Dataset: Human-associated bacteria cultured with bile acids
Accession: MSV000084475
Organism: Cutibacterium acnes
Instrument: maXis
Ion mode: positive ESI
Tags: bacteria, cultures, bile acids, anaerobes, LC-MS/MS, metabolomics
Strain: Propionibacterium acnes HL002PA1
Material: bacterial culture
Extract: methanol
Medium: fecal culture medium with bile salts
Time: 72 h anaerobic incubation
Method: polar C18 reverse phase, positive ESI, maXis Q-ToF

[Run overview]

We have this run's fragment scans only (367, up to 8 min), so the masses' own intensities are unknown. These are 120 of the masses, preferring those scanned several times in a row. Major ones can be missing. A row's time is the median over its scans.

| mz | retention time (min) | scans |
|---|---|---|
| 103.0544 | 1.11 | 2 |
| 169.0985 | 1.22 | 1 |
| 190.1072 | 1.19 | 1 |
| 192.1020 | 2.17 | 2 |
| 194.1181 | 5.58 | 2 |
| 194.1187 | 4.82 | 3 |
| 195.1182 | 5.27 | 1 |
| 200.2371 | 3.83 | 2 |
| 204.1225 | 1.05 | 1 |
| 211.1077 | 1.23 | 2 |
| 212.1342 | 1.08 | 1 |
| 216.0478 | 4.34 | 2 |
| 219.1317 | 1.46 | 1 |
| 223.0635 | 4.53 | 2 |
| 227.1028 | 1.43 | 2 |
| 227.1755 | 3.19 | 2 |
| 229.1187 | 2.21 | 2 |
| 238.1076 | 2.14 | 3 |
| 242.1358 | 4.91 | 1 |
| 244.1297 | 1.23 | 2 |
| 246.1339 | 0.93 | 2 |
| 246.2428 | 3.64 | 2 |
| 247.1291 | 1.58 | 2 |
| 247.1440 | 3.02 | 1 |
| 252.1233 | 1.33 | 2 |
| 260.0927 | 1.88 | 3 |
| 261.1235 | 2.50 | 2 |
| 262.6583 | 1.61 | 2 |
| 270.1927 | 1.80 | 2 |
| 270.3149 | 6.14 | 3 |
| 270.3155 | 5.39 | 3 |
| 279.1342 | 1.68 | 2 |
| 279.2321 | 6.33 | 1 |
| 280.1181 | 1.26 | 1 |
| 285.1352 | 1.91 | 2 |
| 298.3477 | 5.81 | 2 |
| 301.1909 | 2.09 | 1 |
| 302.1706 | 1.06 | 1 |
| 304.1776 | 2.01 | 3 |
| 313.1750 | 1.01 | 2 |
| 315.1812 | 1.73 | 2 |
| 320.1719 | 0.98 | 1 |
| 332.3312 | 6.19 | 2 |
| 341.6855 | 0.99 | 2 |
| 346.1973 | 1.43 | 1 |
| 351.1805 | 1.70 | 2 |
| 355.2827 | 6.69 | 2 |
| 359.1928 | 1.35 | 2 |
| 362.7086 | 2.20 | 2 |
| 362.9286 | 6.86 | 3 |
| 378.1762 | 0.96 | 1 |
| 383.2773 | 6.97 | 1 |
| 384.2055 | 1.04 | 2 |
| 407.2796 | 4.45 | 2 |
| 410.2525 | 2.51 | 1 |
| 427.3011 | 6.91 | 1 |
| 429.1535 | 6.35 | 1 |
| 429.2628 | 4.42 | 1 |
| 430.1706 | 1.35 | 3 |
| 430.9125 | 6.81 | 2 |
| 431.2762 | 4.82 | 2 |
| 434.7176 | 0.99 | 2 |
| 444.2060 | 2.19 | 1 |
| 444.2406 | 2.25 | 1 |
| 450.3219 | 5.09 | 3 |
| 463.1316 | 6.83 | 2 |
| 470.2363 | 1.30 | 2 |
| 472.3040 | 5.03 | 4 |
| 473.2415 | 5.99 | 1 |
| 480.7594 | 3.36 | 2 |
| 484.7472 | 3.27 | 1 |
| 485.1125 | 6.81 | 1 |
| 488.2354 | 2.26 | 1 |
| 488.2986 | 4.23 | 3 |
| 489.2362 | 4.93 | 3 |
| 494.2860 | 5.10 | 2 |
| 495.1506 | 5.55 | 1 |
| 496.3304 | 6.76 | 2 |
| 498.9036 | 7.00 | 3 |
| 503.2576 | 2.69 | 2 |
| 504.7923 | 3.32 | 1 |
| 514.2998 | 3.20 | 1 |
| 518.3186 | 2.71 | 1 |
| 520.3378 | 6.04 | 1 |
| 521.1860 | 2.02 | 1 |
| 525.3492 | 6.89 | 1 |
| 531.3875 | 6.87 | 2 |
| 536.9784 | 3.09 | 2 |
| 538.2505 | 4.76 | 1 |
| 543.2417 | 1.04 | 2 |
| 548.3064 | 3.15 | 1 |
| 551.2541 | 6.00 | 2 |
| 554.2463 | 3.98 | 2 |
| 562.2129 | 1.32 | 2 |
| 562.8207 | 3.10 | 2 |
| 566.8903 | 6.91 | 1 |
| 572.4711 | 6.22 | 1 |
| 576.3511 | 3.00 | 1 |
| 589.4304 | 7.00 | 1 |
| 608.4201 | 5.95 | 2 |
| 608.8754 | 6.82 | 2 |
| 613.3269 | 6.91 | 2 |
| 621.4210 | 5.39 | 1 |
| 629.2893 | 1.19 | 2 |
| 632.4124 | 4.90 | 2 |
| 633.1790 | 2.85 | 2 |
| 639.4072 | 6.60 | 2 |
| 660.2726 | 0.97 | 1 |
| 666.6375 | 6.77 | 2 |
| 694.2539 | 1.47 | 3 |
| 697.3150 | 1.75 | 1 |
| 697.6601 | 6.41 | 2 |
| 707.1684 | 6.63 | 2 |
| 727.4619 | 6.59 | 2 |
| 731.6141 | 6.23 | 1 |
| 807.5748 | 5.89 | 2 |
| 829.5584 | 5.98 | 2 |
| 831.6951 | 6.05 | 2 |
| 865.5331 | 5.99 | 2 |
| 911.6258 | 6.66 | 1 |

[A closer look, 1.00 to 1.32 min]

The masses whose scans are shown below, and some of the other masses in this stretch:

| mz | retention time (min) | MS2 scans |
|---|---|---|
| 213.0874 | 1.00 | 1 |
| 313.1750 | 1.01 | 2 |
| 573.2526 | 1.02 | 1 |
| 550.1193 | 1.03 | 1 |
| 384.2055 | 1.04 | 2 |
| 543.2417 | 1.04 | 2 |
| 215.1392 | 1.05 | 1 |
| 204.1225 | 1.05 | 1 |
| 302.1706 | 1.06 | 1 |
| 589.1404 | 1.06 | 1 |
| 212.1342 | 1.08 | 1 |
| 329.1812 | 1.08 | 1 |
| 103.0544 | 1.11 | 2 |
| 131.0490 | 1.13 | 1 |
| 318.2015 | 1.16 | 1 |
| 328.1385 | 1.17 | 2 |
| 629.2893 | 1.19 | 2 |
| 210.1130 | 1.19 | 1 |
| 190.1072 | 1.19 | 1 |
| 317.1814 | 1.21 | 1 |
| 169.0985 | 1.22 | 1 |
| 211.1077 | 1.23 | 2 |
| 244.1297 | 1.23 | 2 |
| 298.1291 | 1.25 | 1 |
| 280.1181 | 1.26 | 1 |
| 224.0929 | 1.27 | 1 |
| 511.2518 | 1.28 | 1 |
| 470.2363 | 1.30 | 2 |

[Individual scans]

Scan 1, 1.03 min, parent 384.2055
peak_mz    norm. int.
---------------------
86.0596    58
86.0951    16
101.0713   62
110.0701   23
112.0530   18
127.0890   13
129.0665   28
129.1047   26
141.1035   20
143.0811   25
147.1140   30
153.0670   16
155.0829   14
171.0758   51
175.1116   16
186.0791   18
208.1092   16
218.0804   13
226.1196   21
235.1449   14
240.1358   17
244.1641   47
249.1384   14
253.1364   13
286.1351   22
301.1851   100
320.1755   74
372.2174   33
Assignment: Small ions: 171.0758 C7H11N2O3+, 143.0811 C6H11N2O2+, 101.0713 C4H9N2O+, 86.0596 C4H8NO+. Formula: undetermined. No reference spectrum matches.

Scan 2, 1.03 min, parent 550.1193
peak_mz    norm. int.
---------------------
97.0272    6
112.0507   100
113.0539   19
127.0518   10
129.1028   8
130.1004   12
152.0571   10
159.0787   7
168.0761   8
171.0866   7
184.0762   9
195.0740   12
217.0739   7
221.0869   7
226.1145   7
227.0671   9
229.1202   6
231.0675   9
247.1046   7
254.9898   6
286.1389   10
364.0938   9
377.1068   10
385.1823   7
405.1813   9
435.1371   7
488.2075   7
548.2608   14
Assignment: Best ion formula, uncertain: C18H25N5O13P+.
Structure candidates for C18H24N5O13P [M+H]+, most likely first:
  Nc1ccn(C2OC(CO)C(OP(=O)(O)OCC3OC(n4ccc(=O)[nH]c4=O)C(O)C3O)C2O)c(=O)n1 32%
  Nc1ccn(C2OC(COP(=O)(O)OC3C(CO)OC(n4ccc(=O)[nH]c4=O)C3O)C(O)C2O)c(=O)n1 11%
  Nc1ccn(C2OC(CO)C(OP(=O)(O)C(O)C3OC(n4ccc(=O)[nH]c4=O)C(O)C3O)C2O)c(=O)n1 3%
  Nc1ccn(C2OC(COP(=O)(O)OC3C(O)C(CO)OC3n3ccc(=O)[nH]c3=O)C(O)C2O)c(=O)n1 3%
  other 51%
Fragment ions:
  m/z 286.1389 C12H20N3O5+
  m/z 226.1145 C5H16N5O5+
  m/z 221.0869 C6H13N4O5+
  m/z 217.0739 C8H14N2O3P+
  m/z 184.0762 C12H10NO+
  m/z 171.0866 C6H11N4O2+
  m/z 168.0761 C7H10N3O2+
  m/z 152.0571 C5H6N5O+
  m/z 129.1028 C6H13N2O+
  m/z 127.0518 C3H12O3P+
  m/z 112.0507 C4H6N3O+

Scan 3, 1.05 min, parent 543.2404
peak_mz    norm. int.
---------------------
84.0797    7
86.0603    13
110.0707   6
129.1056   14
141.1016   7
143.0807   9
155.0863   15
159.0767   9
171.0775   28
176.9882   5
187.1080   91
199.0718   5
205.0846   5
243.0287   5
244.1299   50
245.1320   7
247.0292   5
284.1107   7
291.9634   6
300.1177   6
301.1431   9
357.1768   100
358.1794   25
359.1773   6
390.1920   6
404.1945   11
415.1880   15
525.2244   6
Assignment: C22H35N6O10+; most likely C22H34N6O10 as [M+H]+. No structure assigned.
Fragment ions:
  m/z 359.1773 C11H27N4O9+
  m/z 244.1299 C10H18N3O4+
  m/z 187.1080 C8H15N2O3+
  m/z 159.0767 C6H11N2O3+
  m/z 155.0863 C12H11+
  m/z 143.0807 C6H11N2O2+
  m/z 141.1016 C7H13N2O+
  m/z 110.0707 C5H8N3+
  m/z 86.0603 C4H8NO+

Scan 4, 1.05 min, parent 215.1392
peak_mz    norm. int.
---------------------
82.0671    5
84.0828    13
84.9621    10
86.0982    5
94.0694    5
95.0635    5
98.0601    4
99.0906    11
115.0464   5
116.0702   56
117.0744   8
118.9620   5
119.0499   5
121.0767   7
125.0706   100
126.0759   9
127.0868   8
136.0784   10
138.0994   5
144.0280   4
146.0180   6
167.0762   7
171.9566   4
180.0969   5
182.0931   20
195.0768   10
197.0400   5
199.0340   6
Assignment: C10H19N2O3+; most likely C10H18N2O3 as [M+H]+. No structure assigned.
Fragment ions:
  m/z 182.0931 C10H14O3+•
  m/z 127.0868 C6H11N2O+ (C4H8O2 lost)
  m/z 125.0706 C6H9N2O+ (C4H10O2 lost)
  m/z 121.0767 C7H9N2+
  m/z 119.0499 C8H7O+
  m/z 116.0702 C5H10NO2+ (C5H9NO lost)
  m/z 98.0601 C5H8NO+

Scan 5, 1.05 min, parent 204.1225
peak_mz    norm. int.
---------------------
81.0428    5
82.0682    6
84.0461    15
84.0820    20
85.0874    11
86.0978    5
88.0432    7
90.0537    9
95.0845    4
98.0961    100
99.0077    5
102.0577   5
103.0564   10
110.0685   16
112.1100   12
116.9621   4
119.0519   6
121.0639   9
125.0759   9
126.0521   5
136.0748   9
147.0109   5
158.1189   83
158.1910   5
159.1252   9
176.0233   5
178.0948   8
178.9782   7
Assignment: Ion formula C9H18NO4+; adduct and structure open.

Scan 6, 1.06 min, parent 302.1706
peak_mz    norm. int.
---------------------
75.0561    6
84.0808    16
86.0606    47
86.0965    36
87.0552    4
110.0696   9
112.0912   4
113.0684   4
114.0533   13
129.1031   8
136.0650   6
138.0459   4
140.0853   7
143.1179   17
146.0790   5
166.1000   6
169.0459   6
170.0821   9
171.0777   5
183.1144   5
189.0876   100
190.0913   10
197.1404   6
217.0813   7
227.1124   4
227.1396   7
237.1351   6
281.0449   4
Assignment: C13H24N3O5+; most likely C13H23N3O5 as [M+H]+. No structure assigned. Class: Carboxylic acids and derivatives.
Fragment ions:
  m/z 227.1396 C11H19N2O3+ (C2H5NO2 lost)
  m/z 217.0813 C8H13N2O5+ (C5H11N lost)
  m/z 189.0876 C7H13N2O4+
  m/z 170.0821 C8H12NO3+
  m/z 143.1179 C7H15N2O+
  m/z 129.1031 C6H13N2O+
  m/z 87.0552 C3H7N2O+
  m/z 86.0965 C5H12N+
  m/z 86.0606 C4H8NO+
  m/z 84.0808 C5H10N+
  m/z 75.0561 C2H7N2O+

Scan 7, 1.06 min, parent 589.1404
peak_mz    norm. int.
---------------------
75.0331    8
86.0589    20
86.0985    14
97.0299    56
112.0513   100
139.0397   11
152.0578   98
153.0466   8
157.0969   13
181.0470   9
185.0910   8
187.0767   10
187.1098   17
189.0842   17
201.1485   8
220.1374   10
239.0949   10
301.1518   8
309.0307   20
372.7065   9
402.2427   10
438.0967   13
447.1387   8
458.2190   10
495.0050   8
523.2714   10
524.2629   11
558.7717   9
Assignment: C19H26N8O12P+; most likely C19H25N8O12P as [M+H]+. No structure assigned.
Structure candidates for C19H25N8O12P [M+H]+, most likely first:
  Nc1ccn(C2OC(COP(=O)(O)OC3C(CO)OC(n4cnc5c(=O)[nH]c(N)nc54)C3O)C(O)C2O)c(=O)n1 22%
  Nc1ccn(C2OC(COP(=O)(O)OC3C(O)C(CO)OC3n3cnc4c(=O)[nH]c(N)nc43)C(O)C2O)c(=O)n1 13%
  Nc1ccn(C2OC(CO)C(OP(=O)(O)OCC3OC(n4cnc5c(=O)[nH]c(N)nc54)C(O)C3O)C2O)c(=O)n1 9%
  N=C1N=C2C(N=CN2C2OC(CO)C(C(OP(=O)(O)O)C3OC(n4ccc(N)nc4=O)C(O)C3O)C2O)C(=O)N1 7%
  other 49%
Fragment ions:
  m/z 201.1485 C11H21O3+
  m/z 139.0397 C7H7O3+

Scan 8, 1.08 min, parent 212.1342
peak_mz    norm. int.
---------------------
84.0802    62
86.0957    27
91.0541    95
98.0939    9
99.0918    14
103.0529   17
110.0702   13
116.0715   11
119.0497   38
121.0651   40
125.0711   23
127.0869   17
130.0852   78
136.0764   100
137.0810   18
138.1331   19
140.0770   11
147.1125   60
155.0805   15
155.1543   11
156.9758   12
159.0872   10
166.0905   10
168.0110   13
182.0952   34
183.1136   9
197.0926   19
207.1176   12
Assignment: Losses from the precursor: C2H2O3 to 138.1331. Formula: undetermined. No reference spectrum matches.

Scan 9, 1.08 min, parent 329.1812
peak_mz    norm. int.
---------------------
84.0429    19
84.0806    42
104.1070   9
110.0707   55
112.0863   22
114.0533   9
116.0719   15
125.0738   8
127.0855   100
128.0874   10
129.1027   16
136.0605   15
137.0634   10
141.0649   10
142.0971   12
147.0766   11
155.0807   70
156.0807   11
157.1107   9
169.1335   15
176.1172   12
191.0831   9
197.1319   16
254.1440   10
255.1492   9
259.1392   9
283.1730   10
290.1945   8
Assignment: C14H25N4O5+; most likely C14H24N4O5 as [M+H]+. No structure assigned. Class: Polypeptides. This scan alone may not settle the call.
Structure candidates for C14H24N4O5 [M+H]+, most likely first:
  CC(C)C(NC(=O)C1CCCN1C(=O)CN)C(=O)NCC(=O)O (in silico) 14%
  other 86%
Fragment ions:
  m/z 259.1392 C10H19N4O4+ (C4H6O lost)
  m/z 176.1172 C10H14N3+
  m/z 169.1335 C9H17N2O+
  m/z 156.0807 C11H10N+
  m/z 155.0807 C7H11N2O2+
  m/z 147.0766 C5H11N2O3+
  m/z 142.0971 C6H12N3O+
  m/z 141.0649 C6H9N2O2+
  m/z 136.0605 C4H10NO4+
  m/z 129.1027 C6H13N2O+
  m/z 112.0863 C5H10N3+
  m/z 110.0707 C5H8N3+
  m/z 104.1070 C5H14NO+
  m/z 84.0806 C5H10N+

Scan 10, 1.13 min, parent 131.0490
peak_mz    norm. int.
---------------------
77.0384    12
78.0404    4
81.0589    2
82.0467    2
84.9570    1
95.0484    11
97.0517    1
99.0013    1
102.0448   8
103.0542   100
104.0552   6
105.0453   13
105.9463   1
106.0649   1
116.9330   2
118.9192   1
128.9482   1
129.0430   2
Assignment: Ion formula C9H7O+; adduct and structure open. This scan alone may not settle the call.
Fragment ions:
  m/z 103.0542 C8H7+ (CO lost)
  m/z 77.0384 C6H5+ (C3H2O lost)

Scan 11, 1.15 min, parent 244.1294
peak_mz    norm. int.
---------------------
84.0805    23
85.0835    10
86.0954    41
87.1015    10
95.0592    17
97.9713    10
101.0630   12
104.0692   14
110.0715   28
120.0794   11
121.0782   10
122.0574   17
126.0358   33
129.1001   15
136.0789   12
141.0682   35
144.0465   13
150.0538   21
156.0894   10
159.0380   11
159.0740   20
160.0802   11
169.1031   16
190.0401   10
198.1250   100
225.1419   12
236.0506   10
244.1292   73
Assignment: Ion formula C10H18N3O4+; adduct and structure open. This scan alone may not settle the call.

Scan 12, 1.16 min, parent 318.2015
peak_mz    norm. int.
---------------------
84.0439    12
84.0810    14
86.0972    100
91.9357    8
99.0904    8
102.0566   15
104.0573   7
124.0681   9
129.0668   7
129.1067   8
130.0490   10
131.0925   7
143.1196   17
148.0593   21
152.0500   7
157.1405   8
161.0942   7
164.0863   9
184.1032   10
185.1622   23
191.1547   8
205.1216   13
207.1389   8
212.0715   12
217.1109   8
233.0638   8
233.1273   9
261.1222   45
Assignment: C14H28N3O5+; most likely C14H27N3O5 as [M+H]+. No structure assigned. This scan alone may not settle the call.
Structure candidates for C14H27N3O5 [M+H]+, most likely first:
  Val-Leu-Ser, CC(C)CC(NC(=O)C(N)C(C)C)C(=O)NC(CO)C(=O)O 12%
  Val-Ile-Ser, CCC(C)C(NC(=O)C(N)C(C)C)C(=O)NC(CO)C(=O)O 7%
  Leu-Val-Ser, CC(C)CC(N)C(=O)NC(C(=O)NC(CO)C(=O)O)C(C)C 7%
  Ile-Ser-Val, CCC(C)C(N)C(=O)NC(CO)C(=O)NC(C(=O)O)C(C)C 5%
  Ser-Ile-Val, CCC(C)C(NC(=O)C(N)CO)C(=O)NC(C(=O)O)C(C)C 4%
  other 65%
Fragment ions:
  m/z 233.1273 C13H17N2O2+
  m/z 207.1389 C13H19O2+
  m/z 205.1216 C13H17O2+
  m/z 191.1547 C12H19N2+
  m/z 152.0500 C11H6N+
  m/z 130.0490 C5H8NO3+
  m/z 129.0668 C5H9N2O2+
  m/z 86.0972 C5H12N+
  m/z 84.0810 C5H10N+
  m/z 84.0439 C4H6NO+

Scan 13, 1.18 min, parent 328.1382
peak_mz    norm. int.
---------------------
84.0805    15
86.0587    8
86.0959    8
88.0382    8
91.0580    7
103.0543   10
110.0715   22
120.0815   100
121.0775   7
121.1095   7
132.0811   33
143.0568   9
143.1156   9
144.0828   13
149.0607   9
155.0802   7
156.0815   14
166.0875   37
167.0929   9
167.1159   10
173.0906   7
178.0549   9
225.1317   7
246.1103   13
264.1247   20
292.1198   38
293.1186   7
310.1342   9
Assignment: C15H22NO7+; most likely C15H21NO7 as [M+H]+. No structure assigned. Class: Carboxylic acids and derivatives.
Fragment ions:
  m/z 156.0815 C11H10N+
  m/z 132.0811 C9H10N+
  m/z 120.0815 C8H10N+
  m/z 103.0543 C8H7+
  m/z 86.0959 C5H12N+
  m/z 84.0805 C5H10N+

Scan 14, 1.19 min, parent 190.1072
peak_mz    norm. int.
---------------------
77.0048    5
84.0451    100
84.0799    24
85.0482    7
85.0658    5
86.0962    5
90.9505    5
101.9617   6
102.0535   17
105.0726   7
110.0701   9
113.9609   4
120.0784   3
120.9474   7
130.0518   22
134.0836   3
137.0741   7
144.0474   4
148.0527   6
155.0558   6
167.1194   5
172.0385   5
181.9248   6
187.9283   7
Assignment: Ion formula C8H16NO4+; adduct and structure open. Class: Carboxylic acids and derivatives. This scan alone may not settle the call.
Fragment ions:
  m/z 86.0962 C5H12N+
  m/z 85.0658 C5H9O+
  m/z 84.0799 C5H10N+
  m/z 84.0451 C4H6NO+

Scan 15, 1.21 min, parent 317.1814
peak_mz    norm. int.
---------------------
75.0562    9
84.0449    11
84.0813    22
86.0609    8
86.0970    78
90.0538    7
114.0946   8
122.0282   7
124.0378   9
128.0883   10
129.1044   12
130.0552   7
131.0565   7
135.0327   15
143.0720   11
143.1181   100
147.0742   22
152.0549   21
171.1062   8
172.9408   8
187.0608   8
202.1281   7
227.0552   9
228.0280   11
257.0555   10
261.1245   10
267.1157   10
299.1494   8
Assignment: C13H25N4O5+; most likely C13H24N4O5 as [M+H]+. No structure assigned. This scan alone may not settle the call.
Structure candidates for C13H24N4O5 [M+H]+, most likely first:
  Gly-Leu-Gln, CC(C)CC(NC(=O)CN)C(=O)NC(CCC(N)=O)C(=O)O 12%
  Gly-Ile-Gln, CCC(C)C(NC(=O)CN)C(=O)NC(CCC(N)=O)C(=O)O 9%
  other 79%
Fragment ions:
  m/z 187.0608 C8H11O5+
  m/z 152.0549 C4H10NO5+
  m/z 143.1181 C7H15N2O+
  m/z 143.0720 C10H9N+•
  m/z 86.0970 C5H12N+
  m/z 86.0609 C4H8NO+
  m/z 84.0813 C5H10N+
  m/z 84.0449 C4H6NO+
  m/z 75.0562 C2H7N2O+

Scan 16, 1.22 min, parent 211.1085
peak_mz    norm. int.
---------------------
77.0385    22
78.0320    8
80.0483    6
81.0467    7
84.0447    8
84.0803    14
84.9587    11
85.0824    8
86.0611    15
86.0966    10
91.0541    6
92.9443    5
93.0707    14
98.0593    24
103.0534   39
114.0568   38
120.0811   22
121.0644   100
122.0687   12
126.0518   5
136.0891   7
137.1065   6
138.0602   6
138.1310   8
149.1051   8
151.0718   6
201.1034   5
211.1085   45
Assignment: C10H15N2O3+; most likely C10H14N2O3 as [M+H]+. No structure assigned. This scan alone may not settle the call.
Fragment ions:
  m/z 211.1085 precursor
  m/z 137.1065 C8H13N2+ (C2H2O3 lost)
  m/z 121.0644 C8H9O+ (C2H6N2O2 lost)
  m/z 120.0811 C8H10N+ (C2H5NO3 lost)
  m/z 103.0534 C8H7+
  m/z 98.0593 C5H8NO+
  m/z 93.0707 C7H9+
  m/z 91.0541 C7H7+
  m/z 86.0966 C5H12N+
  m/z 84.0803 C5H10N+
  m/z 84.0447 C4H6NO+
  m/z 77.0385 C6H5+

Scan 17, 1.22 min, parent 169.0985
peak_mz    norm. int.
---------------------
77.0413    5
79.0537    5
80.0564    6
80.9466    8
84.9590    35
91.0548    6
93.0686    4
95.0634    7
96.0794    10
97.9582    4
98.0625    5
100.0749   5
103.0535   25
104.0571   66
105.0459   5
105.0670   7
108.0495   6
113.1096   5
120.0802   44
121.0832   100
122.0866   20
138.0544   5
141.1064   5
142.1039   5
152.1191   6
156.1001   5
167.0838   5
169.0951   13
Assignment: Best ion formula, uncertain: C8H13N2O2+.

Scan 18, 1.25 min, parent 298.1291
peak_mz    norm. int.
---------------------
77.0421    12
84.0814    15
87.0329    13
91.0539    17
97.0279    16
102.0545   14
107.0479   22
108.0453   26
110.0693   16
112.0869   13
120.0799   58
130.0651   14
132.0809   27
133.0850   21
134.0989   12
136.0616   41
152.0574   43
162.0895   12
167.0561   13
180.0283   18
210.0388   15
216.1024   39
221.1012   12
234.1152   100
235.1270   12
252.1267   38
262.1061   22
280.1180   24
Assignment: Best ion formula, uncertain: C14H20NO6+.

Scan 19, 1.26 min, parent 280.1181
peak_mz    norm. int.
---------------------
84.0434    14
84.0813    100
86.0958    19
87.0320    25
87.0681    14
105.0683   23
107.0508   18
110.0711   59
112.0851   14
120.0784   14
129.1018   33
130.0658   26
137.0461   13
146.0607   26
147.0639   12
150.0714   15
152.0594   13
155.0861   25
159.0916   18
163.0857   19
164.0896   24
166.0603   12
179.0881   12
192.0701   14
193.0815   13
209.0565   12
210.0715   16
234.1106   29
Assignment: Best ion formula, uncertain: C14H18NO5+.

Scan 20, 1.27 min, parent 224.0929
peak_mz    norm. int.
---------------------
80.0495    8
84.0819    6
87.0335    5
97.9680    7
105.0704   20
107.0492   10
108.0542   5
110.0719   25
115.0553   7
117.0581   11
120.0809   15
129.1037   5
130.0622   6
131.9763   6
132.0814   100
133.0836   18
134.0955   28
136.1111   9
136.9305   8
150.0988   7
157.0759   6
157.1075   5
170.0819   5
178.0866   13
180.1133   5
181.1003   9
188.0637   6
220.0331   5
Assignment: C11H14NO4+; most likely C11H13NO4 as [M+H]+. No structure assigned. This scan alone may not settle the call.
Structure candidates for C11H13NO4 [M+H]+, most likely first:
  2-(carboxymethylamino)-3-phenylpropanoic acid, O=C(O)CNC(Cc1ccccc1)C(=O)O 21%
  other 79%
Fragment ions:
  m/z 178.0866 C10H12NO2+ (CH2O2 lost)
  m/z 170.0819 C8H12NO3+ (C3H2O lost)
  m/z 136.1111 C9H14N+ (C2O4 lost)
  m/z 134.0955 C9H12N+ (C2H2O4 lost)
  m/z 132.0814 C9H10N+ (C2H4O4 lost)
  m/z 120.0809 C8H10N+
  m/z 117.0581 C8H7N+•
  m/z 107.0492 C7H7O+
  m/z 105.0704 C8H9+
  m/z 80.0495 C5H6N+

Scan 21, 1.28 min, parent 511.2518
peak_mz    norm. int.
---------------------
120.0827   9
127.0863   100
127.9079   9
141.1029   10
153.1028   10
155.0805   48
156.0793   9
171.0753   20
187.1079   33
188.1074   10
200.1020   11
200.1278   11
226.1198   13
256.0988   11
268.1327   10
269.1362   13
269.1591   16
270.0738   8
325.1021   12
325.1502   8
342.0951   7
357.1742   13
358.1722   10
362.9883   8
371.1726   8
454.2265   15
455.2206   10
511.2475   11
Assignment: Best ion formula, uncertain: C22H35N6O8+. This scan alone may not settle the call.
Structure candidates for C22H34N6O8 [M+H]+, most likely first:
  CC(NC(=O)C1CCCN1C(=O)CNC(=O)C1CC(O)CN1C(=O)C1CCCN1C(=O)CN)C(=O)O 10%
  other 90%
Fragment ions:
  m/z 511.2475 precursor
  m/z 358.1722 C14H24N5O6+
  m/z 357.1742 C10H25N6O8+
  m/z 342.0951 C13H16N3O8+
  m/z 325.1502 C14H21N4O5+
  m/z 325.1021 C14H17N2O7+
  m/z 269.1591 C11H25O7+
  m/z 269.1362 C10H17N6O3+
  m/z 268.1327 C17H18NO2+
  m/z 256.0988 C18H12N2+•
  m/z 200.1278 C10H18NO3+
  m/z 200.1020 C8H14N3O3+
  m/z 188.1074 C12H14NO+
  m/z 187.1079 C8H15N2O3+
  m/z 171.0753 C5H9N5O2+•
  m/z 153.1028 C8H13N2O+
  m/z 141.1029 C7H13N2O+
  m/z 127.0863 C6H11N2O+

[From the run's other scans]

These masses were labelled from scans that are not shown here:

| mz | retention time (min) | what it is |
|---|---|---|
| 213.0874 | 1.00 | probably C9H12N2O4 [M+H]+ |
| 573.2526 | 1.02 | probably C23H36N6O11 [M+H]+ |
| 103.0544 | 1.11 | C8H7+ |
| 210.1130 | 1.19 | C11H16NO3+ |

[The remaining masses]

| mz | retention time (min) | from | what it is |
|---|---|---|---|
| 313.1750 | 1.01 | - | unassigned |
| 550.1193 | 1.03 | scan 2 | tentatively C18H25N5O13P+ |
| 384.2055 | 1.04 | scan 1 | unassigned |
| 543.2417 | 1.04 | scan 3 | probably C22H34N6O10 [M+H]+ |
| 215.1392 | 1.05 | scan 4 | probably C10H18N2O3 [M+H]+ |
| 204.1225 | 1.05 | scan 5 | probably C9H18NO4+ |
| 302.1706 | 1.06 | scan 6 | probably C13H23N3O5 [M+H]+ |
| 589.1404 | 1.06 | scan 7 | probably C19H25N8O12P [M+H]+ |
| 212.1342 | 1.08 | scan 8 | unassigned |
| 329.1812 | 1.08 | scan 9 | probably C14H24N4O5 [M+H]+ |
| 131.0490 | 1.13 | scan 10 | probably C9H7O+ |
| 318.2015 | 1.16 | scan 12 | probably C14H27N3O5 [M+H]+ |
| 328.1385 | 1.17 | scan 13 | probably C15H21NO7 [M+H]+ |
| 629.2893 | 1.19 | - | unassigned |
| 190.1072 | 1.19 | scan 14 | probably C8H16NO4+ |
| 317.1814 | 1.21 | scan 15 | probably C13H24N4O5 [M+H]+ |
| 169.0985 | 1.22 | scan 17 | tentatively C8H13N2O2+ |
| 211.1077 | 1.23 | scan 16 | probably C10H14N2O3 [M+H]+ |
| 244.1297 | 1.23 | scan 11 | probably C10H18N3O4+ |
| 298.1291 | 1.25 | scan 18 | tentatively C14H20NO6+ |
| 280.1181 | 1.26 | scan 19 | tentatively C14H18NO5+ |
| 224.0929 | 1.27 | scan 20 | probably C11H13NO4 [M+H]+ |
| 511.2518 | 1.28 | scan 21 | tentatively C22H35N6O8+ |
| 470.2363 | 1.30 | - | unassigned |